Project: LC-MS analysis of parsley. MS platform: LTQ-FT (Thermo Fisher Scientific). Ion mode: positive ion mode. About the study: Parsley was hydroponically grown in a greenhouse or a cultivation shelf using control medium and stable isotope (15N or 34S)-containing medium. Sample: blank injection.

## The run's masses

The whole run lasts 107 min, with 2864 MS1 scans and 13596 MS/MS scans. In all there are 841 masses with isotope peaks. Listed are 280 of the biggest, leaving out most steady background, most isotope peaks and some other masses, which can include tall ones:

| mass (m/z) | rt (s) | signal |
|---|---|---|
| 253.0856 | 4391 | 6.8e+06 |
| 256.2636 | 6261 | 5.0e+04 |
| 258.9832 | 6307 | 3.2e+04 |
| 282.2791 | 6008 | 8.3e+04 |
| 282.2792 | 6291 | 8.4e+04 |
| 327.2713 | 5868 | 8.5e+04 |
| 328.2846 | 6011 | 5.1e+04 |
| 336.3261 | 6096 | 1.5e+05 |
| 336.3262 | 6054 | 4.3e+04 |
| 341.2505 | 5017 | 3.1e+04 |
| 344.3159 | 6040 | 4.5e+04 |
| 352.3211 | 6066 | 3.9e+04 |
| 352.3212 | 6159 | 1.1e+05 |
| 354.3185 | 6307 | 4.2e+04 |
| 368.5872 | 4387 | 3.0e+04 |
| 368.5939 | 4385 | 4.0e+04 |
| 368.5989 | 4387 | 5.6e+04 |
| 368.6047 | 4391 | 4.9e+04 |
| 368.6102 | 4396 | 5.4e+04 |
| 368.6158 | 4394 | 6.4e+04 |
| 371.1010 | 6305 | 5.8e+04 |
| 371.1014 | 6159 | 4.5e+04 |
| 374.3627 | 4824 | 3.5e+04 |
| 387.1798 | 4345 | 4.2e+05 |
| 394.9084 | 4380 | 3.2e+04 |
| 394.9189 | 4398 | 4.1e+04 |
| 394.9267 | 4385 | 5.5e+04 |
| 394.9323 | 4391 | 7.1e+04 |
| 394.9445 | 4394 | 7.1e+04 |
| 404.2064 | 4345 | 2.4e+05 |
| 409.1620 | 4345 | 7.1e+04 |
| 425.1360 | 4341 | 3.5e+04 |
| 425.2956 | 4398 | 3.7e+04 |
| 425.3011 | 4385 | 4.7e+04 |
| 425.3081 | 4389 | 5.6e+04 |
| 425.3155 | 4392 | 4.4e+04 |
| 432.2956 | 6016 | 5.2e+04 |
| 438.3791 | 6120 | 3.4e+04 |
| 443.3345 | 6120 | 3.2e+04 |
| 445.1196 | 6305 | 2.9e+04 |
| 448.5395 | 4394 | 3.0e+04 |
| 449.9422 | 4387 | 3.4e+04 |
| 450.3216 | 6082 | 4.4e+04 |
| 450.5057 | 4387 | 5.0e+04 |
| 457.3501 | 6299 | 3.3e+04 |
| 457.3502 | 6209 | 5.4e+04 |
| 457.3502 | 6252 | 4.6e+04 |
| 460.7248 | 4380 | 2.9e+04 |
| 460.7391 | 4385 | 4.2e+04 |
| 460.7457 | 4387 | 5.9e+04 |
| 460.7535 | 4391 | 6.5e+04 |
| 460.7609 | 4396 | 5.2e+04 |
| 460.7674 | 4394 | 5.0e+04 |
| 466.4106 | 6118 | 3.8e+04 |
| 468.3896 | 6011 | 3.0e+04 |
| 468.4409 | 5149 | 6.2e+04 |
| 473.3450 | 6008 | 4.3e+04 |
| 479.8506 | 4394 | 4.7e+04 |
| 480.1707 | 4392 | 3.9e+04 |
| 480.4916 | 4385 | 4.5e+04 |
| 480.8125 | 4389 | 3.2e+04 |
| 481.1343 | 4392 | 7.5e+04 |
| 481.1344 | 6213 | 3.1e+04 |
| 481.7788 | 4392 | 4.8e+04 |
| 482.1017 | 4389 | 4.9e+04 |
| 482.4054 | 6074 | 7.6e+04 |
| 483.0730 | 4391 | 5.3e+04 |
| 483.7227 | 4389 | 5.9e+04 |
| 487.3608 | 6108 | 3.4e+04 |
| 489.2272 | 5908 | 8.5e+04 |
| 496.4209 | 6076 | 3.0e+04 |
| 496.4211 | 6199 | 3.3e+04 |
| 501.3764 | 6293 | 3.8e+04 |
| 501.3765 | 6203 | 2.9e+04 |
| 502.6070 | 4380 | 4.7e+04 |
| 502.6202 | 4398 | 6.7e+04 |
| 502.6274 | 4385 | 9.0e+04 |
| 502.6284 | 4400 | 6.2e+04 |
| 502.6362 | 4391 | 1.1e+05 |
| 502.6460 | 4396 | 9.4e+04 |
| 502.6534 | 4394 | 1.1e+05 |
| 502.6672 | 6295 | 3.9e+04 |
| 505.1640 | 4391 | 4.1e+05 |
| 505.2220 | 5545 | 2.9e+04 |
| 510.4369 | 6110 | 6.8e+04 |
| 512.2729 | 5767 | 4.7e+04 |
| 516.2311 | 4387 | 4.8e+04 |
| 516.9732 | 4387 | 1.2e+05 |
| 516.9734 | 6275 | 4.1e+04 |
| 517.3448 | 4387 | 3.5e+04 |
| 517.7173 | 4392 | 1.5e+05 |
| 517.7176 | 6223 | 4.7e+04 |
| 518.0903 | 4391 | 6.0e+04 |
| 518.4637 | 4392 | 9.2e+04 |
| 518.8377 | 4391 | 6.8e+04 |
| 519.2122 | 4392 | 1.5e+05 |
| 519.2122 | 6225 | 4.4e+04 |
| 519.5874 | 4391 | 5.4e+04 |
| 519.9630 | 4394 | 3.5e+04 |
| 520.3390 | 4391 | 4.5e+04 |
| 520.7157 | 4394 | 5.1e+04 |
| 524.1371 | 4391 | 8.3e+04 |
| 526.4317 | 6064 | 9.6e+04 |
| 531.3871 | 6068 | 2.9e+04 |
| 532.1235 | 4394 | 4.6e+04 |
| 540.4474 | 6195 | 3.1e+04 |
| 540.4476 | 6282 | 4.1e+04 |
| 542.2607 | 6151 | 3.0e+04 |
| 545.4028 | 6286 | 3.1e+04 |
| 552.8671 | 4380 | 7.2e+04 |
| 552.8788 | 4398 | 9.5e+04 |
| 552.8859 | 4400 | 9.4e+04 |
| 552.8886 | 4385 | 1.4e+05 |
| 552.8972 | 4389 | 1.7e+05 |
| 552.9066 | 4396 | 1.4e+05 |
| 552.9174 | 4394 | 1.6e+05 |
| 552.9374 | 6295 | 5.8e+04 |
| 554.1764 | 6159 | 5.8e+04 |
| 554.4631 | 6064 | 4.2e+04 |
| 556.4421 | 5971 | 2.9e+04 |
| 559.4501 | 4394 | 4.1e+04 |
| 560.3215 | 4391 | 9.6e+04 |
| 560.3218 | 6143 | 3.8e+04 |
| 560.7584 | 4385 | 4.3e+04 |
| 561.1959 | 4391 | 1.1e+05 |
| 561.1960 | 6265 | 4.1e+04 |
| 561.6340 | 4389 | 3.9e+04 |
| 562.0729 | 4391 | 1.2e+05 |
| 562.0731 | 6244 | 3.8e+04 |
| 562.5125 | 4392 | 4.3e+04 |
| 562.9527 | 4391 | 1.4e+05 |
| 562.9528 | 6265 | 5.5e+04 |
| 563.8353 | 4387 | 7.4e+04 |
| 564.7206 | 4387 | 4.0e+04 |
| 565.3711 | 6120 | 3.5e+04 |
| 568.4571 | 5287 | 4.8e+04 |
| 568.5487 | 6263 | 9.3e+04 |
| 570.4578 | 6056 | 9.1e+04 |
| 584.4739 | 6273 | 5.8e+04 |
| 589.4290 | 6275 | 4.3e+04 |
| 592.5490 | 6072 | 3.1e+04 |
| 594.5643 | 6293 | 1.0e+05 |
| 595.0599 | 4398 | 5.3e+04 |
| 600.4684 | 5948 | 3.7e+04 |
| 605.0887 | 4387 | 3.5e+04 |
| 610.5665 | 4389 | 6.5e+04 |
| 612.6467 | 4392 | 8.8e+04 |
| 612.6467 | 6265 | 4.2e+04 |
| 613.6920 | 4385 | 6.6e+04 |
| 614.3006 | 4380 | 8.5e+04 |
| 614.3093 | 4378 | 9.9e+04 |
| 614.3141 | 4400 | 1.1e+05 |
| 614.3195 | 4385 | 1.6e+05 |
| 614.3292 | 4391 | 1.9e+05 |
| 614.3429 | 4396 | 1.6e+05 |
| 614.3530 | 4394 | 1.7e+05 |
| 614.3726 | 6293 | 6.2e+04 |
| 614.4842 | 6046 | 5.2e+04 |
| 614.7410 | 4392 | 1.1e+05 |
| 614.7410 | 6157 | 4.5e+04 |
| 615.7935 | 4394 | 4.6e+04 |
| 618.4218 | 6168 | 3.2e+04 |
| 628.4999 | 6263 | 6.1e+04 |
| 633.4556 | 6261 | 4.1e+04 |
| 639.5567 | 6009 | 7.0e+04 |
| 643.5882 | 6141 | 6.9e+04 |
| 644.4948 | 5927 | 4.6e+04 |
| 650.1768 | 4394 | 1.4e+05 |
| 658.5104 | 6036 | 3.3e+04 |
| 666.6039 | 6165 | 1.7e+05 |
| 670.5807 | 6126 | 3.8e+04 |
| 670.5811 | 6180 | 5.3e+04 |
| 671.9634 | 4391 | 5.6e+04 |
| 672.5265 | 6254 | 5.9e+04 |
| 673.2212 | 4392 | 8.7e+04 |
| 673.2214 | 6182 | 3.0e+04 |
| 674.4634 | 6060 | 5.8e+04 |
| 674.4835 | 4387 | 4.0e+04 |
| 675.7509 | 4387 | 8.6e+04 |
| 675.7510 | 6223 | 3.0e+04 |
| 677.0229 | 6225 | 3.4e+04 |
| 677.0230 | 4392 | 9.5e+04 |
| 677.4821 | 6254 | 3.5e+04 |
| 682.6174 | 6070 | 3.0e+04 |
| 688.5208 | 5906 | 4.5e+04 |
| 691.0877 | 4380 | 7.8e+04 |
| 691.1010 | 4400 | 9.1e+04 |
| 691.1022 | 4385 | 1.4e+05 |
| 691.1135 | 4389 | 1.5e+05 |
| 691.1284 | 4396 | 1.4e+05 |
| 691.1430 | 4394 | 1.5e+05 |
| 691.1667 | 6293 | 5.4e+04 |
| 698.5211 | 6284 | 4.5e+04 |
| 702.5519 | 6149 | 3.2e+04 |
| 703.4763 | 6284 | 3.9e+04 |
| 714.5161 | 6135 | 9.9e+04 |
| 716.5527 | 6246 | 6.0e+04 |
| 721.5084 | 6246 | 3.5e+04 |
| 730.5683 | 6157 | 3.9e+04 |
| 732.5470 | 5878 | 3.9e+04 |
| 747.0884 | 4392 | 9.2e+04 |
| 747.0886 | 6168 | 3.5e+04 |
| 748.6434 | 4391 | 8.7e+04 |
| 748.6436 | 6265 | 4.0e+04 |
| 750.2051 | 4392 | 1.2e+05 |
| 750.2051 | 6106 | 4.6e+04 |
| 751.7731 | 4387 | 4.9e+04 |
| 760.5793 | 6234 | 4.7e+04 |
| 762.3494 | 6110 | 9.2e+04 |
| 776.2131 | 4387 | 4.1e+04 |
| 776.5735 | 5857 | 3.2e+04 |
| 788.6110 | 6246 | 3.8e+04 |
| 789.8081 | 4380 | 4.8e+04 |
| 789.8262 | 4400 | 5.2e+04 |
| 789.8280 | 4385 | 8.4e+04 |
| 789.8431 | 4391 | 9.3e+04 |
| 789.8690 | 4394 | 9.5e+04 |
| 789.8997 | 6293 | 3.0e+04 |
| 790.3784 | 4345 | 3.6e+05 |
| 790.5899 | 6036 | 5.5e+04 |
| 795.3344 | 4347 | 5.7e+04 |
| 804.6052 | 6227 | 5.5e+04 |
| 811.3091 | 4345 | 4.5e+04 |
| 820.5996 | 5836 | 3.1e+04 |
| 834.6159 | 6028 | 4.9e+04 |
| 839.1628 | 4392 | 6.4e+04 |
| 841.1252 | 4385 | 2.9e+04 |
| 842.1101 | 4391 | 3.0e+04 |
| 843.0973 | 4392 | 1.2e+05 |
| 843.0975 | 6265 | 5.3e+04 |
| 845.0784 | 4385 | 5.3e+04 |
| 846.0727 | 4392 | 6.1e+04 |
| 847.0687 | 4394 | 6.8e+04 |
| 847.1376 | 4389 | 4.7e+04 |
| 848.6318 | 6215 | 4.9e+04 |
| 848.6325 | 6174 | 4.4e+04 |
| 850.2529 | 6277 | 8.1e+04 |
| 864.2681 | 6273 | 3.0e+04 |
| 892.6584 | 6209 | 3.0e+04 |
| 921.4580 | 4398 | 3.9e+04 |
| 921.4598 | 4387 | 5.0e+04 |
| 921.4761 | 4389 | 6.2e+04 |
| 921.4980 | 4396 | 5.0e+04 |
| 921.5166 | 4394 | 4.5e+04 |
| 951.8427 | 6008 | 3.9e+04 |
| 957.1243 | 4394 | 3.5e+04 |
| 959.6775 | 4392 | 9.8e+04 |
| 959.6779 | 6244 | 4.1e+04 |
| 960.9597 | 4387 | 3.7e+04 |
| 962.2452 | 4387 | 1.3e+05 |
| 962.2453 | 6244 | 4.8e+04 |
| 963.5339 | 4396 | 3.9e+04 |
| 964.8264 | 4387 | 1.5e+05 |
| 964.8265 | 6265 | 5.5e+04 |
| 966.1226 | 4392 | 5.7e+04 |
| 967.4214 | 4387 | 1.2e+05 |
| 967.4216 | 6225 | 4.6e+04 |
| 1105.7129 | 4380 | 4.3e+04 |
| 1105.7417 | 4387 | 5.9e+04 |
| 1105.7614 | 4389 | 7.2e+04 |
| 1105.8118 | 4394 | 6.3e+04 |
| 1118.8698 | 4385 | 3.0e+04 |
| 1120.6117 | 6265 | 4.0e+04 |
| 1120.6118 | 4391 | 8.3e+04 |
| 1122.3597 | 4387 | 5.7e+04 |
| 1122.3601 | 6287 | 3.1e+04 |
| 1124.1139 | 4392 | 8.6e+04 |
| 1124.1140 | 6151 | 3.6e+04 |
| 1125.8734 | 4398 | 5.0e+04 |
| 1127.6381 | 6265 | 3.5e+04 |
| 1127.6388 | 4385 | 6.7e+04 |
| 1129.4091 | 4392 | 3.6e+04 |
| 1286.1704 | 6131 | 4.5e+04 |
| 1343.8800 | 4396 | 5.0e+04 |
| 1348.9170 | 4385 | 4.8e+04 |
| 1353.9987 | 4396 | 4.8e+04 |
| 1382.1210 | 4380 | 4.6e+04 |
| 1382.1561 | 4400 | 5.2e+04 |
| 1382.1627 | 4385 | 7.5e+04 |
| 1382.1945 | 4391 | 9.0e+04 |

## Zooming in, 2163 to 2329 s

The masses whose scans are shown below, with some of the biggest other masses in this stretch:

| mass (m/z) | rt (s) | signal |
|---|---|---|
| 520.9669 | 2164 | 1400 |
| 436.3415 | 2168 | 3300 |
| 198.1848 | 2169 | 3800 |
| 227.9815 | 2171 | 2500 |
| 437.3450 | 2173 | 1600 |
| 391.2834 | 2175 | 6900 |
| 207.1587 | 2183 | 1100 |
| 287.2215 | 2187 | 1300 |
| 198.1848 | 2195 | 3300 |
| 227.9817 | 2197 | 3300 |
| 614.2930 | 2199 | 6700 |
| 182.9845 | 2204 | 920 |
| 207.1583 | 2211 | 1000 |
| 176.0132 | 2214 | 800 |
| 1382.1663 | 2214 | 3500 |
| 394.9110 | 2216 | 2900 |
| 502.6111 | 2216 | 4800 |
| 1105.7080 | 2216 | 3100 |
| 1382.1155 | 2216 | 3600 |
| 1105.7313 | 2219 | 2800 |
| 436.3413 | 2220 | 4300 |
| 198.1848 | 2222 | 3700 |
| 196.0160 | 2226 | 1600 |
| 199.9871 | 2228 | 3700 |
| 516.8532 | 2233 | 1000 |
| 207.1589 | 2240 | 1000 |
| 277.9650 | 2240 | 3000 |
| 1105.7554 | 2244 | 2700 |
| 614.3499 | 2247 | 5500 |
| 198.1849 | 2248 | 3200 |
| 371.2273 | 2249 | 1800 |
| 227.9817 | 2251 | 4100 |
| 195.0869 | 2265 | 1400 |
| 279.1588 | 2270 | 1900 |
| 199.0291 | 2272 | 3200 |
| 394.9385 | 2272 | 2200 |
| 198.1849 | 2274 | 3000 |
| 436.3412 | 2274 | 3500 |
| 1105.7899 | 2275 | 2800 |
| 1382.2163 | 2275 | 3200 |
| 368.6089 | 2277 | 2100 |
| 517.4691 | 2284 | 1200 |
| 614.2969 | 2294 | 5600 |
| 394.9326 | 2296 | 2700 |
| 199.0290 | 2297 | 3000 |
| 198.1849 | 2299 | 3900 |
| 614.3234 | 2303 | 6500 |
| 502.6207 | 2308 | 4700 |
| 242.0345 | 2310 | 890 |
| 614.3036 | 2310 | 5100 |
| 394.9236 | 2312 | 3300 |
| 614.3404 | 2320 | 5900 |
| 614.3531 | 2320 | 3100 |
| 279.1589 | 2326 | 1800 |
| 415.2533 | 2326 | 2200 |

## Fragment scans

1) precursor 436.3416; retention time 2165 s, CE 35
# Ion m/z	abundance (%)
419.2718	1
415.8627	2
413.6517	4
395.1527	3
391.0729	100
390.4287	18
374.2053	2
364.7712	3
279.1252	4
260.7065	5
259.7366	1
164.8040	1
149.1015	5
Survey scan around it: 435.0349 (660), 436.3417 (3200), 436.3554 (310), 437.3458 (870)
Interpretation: Best ion formula, uncertain: C26H46NO4+. Much of the strong signal is not assigned to this ion.

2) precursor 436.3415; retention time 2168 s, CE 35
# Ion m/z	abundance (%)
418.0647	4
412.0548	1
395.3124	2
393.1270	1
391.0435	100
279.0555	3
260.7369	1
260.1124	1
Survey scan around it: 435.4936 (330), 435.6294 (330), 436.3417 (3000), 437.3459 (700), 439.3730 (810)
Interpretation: Best ion formula, uncertain: C26H46NO4+. Much of the strong signal is not assigned to this ion.

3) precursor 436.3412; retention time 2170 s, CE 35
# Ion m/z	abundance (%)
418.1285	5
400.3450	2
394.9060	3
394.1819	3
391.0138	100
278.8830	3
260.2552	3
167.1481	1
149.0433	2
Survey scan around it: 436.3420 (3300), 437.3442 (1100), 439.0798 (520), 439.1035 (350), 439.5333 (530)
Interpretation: Best ion formula, uncertain: C26H46NO4+. Much of the strong signal is not assigned to this ion.

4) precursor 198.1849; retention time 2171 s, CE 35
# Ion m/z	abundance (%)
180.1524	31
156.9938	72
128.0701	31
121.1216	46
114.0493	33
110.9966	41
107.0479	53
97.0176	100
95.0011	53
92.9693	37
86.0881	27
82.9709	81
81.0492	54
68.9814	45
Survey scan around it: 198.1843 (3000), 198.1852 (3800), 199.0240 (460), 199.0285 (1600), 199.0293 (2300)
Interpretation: Best ion formula, uncertain: C12H24NO+. Much of the strong signal is not assigned to this ion.

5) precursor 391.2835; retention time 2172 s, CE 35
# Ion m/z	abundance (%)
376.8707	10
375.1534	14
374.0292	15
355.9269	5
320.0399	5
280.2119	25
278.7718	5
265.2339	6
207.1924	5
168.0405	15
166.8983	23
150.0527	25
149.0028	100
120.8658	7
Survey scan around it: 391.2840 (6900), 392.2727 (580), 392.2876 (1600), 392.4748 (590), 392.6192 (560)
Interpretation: Ranked ion formulas (unconfirmed): C19H40ClN4O2+, score 0.66. The first would be C19H39ClN4O2 as [M+H]+.

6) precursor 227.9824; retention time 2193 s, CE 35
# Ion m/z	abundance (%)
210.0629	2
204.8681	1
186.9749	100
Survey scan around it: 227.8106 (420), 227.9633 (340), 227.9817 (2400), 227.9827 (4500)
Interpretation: Likely inorganic or metal-containing ion. This scan alone may not settle the call. Estimated probability 0.78.

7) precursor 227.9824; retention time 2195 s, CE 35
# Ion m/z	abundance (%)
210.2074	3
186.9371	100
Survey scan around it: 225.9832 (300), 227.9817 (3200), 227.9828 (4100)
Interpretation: Likely inorganic or metal-containing ion. This scan alone may not settle the call. Estimated probability 0.78.

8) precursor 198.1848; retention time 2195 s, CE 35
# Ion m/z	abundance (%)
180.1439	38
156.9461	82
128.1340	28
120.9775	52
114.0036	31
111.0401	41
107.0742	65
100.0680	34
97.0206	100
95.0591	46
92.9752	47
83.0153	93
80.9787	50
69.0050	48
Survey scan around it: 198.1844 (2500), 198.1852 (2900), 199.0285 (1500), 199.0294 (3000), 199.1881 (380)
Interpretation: Best ion formula, uncertain: C12H24NO+. Much of the strong signal is not assigned to this ion.

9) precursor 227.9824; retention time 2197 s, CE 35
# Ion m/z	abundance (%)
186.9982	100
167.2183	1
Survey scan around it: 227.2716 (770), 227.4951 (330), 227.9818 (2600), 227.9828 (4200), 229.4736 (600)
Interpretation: Likely inorganic or metal-containing ion. This scan alone may not settle the call. Estimated probability 0.78. The spectrum may be mixed.

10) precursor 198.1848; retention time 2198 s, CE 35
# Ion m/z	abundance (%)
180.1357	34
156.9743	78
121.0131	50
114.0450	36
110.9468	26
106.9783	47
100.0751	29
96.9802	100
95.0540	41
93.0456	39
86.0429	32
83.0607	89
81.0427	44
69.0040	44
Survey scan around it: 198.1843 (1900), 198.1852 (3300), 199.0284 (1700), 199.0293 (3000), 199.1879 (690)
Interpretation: No confident match or formula. The spectrum may be mixed.

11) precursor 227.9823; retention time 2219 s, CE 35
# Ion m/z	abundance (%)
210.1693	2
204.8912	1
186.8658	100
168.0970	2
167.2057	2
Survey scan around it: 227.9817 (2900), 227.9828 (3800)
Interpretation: Likely inorganic or metal-containing ion. Estimated probability 0.65.

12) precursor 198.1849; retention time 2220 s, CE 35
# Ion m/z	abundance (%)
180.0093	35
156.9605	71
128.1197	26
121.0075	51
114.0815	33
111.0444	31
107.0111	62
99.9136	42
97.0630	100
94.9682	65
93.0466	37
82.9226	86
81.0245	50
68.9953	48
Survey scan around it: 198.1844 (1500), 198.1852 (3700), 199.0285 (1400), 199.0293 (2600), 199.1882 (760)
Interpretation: Best ion formula, uncertain: C12H24NO+. Much of the strong signal is not assigned to this ion.

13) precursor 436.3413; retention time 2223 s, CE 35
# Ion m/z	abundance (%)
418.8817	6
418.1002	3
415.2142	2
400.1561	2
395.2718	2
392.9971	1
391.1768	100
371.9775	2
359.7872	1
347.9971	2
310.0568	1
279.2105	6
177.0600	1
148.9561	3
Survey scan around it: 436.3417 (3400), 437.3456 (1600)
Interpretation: Best ion formula, uncertain: C26H46NO4+. Much of the strong signal is not assigned to this ion.

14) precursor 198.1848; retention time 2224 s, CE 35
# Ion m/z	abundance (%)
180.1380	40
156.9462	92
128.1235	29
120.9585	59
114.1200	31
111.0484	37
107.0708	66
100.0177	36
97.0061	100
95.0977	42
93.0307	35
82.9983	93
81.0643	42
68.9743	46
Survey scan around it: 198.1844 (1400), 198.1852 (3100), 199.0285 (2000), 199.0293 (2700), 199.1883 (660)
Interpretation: Unassigned.

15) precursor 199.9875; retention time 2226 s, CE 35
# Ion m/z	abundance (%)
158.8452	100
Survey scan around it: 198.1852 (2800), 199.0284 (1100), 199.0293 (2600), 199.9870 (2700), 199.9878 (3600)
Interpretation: Likely inorganic or metal-containing ion. This scan alone may not settle the call. Estimated probability 0.78.

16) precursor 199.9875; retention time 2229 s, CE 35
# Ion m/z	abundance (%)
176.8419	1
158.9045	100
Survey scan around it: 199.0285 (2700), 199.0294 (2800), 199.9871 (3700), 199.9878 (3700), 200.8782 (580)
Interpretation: Likely inorganic or metal-containing ion. This scan alone may not settle the call. Estimated probability 0.78.

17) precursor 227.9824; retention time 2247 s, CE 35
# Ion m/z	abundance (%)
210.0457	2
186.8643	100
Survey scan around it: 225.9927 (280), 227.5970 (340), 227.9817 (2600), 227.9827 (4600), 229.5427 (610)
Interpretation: Likely inorganic or metal-containing ion. This scan alone may not settle the call. Estimated probability 0.78.

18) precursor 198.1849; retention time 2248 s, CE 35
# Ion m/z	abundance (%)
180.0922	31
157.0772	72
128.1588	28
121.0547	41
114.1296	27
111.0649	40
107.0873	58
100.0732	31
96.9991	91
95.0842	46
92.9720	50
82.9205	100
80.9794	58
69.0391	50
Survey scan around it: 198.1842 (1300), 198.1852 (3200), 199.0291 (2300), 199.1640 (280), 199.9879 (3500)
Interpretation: Best ion formula, uncertain: C12H24NO+. Much of the strong signal is not assigned to this ion.

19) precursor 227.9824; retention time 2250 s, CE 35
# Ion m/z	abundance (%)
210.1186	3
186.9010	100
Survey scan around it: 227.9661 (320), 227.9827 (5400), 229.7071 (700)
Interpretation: Likely inorganic or metal-containing ion. This scan alone may not settle the call. Estimated probability 0.78.

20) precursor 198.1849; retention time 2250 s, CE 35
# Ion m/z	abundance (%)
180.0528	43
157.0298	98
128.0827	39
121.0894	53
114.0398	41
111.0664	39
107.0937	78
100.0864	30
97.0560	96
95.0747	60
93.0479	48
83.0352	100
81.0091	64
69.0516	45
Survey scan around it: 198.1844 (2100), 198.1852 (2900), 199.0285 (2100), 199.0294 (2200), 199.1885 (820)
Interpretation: Best ion formula, uncertain: C12H24NO+. Much of the strong signal is not assigned to this ion.

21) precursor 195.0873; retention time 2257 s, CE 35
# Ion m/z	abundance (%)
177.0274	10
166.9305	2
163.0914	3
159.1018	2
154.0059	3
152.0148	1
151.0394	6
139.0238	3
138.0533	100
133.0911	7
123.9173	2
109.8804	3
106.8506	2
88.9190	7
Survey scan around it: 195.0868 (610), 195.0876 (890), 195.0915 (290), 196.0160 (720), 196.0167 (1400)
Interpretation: Ranked ion formulas (unconfirmed): C8H11N4O2+, score 0.08. The spectrum may be mixed.

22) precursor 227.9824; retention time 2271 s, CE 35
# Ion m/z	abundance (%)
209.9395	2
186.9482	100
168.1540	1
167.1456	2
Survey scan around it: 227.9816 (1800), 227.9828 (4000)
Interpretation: Likely inorganic or metal-containing ion. Estimated probability 0.65.

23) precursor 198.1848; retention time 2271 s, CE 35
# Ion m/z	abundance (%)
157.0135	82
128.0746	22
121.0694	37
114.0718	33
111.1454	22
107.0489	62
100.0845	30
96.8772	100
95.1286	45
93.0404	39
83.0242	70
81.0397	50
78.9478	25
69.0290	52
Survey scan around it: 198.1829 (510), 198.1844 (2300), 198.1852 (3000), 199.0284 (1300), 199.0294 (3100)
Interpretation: Best ion formula, uncertain: C12H24NO+. Much of the strong signal is not assigned to this ion.

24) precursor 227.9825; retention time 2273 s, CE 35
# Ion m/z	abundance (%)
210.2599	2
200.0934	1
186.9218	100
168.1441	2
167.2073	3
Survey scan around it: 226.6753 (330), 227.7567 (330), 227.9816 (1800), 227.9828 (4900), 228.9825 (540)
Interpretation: Likely inorganic or metal-containing ion. Estimated probability 0.65.

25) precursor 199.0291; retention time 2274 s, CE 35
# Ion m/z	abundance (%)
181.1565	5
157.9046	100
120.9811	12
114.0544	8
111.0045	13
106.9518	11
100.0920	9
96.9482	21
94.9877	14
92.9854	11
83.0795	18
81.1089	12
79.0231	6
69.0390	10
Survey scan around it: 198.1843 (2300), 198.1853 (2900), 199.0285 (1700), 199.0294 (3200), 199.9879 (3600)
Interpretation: Neutral losses: C6H6 to 120.9811.

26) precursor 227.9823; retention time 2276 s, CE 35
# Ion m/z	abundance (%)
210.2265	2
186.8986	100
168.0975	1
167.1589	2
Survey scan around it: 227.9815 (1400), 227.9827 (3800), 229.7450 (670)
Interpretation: Likely inorganic or metal-containing ion. Estimated probability 0.65.

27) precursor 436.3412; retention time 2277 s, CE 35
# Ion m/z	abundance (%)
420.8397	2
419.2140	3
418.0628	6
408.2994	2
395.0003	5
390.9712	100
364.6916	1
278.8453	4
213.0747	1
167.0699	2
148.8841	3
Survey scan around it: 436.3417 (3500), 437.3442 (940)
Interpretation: Best ion formula, uncertain: C26H46NO4+. Much of the strong signal is not assigned to this ion.

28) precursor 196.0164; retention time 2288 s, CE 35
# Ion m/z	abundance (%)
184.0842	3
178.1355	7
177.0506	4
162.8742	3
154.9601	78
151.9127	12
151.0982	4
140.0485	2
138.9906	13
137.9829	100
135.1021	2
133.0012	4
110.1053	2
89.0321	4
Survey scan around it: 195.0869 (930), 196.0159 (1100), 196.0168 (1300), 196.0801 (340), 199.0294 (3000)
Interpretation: Likely inorganic or metal-containing ion. Estimated probability 0.80. The spectrum may be mixed.

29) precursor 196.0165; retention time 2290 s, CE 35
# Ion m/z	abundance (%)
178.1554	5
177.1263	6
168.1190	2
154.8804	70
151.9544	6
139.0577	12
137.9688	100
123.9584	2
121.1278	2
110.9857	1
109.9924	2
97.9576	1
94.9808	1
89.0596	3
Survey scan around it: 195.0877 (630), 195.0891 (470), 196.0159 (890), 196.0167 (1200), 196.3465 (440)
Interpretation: Likely inorganic or metal-containing ion. This scan alone may not settle the call. Estimated probability 0.78. The spectrum may be mixed.

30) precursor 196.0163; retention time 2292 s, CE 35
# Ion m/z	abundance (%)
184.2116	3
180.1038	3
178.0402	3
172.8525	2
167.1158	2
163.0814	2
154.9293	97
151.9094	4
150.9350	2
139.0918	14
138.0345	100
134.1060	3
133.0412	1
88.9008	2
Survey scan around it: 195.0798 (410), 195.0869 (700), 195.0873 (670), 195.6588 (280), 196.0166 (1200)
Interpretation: Likely inorganic or metal-containing ion. This scan alone may not settle the call. Estimated probability 0.78.

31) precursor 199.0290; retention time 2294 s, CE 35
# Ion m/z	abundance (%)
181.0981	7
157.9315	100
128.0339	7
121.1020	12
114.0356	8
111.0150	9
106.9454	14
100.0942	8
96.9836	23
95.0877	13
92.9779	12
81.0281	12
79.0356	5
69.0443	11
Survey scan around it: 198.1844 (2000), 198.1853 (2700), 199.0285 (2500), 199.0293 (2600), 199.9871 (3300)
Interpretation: By mass alone: 128.0339 C5H6NO3+, 69.0443 C3H5N2+. The spectrum may be mixed.

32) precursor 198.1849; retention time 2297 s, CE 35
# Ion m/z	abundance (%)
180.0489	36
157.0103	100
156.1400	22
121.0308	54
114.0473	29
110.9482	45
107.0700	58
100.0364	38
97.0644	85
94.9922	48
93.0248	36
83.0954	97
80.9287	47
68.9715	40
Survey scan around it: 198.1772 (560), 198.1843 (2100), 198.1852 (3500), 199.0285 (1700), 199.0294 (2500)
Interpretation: Best ion formula, uncertain: C12H24NO+. Much of the strong signal is not assigned to this ion.

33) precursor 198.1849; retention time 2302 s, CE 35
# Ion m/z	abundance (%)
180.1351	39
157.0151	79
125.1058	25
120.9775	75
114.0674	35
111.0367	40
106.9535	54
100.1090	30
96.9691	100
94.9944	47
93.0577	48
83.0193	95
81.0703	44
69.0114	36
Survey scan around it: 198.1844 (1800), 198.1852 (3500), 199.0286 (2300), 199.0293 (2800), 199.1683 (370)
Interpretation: Best ion formula, uncertain: C12H24NO+. Much of the strong signal is not assigned to this ion.

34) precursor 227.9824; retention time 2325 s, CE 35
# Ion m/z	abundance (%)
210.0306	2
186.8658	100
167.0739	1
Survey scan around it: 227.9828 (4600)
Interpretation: Likely inorganic or metal-containing ion. This scan alone may not settle the call. Estimated probability 0.78.

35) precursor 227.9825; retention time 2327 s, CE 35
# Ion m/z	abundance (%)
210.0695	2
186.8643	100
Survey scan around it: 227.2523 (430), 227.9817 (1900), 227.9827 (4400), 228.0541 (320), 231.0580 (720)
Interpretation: Likely inorganic or metal-containing ion. Estimated probability 0.80.

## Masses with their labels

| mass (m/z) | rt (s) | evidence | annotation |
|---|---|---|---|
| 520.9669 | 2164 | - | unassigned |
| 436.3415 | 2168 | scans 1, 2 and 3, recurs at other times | tentatively C26H46NO4+ (the spectrum may be mixed) (perhaps background, or a peak's tail) |
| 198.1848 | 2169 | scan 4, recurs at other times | tentatively C12H24NO+ (the spectrum may be mixed) (perhaps background, or a peak's tail) |
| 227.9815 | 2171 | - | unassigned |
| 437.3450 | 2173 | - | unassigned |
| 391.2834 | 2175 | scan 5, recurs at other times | unassigned (perhaps background, or a peak's tail) |
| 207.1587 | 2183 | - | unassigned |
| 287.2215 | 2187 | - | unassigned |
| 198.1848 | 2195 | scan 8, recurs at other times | tentatively C12H24NO+ (the spectrum may be mixed) (perhaps background, or a peak's tail) |
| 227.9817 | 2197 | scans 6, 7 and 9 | probably an inorganic or metal-containing ion |
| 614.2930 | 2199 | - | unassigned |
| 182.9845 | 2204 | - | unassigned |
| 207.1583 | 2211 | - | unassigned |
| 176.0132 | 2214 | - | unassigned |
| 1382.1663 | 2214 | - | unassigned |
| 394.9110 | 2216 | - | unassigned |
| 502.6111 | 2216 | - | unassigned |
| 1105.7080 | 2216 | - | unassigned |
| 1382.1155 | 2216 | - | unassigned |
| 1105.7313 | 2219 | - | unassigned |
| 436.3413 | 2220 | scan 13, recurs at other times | tentatively C26H46NO4+ (the spectrum may be mixed) (perhaps background, or a peak's tail) |
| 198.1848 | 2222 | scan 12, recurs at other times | tentatively C12H24NO+ (the spectrum may be mixed) (perhaps background, or a peak's tail) |
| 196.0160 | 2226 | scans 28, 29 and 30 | probably an inorganic or metal-containing ion |
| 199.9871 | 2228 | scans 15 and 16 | probably an inorganic or metal-containing ion |
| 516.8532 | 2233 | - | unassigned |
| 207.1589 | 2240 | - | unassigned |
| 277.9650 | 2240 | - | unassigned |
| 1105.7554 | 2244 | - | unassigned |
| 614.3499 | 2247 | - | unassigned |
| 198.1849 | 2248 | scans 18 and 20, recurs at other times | tentatively C12H24NO+ (the spectrum may be mixed) (perhaps background, or a peak's tail) |
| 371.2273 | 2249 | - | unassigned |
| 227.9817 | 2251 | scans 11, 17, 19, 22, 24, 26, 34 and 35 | probably an inorganic or metal-containing ion |
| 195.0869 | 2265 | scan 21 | unassigned |
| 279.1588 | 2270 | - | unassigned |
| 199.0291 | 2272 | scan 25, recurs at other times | unassigned (perhaps background, or a peak's tail) |
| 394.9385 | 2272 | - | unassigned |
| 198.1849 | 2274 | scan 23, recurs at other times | tentatively C12H24NO+ (the spectrum may be mixed) (perhaps background, or a peak's tail) |
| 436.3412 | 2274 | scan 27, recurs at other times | tentatively C26H46NO4+ (the spectrum may be mixed) (perhaps background, or a peak's tail) |
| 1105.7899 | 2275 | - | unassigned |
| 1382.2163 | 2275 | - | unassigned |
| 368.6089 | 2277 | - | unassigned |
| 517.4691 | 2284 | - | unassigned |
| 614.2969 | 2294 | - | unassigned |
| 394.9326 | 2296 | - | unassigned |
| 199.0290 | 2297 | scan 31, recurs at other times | unassigned (perhaps background, or a peak's tail) |
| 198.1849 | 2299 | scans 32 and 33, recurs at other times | tentatively C12H24NO+ (the spectrum may be mixed) (perhaps background, or a peak's tail) |
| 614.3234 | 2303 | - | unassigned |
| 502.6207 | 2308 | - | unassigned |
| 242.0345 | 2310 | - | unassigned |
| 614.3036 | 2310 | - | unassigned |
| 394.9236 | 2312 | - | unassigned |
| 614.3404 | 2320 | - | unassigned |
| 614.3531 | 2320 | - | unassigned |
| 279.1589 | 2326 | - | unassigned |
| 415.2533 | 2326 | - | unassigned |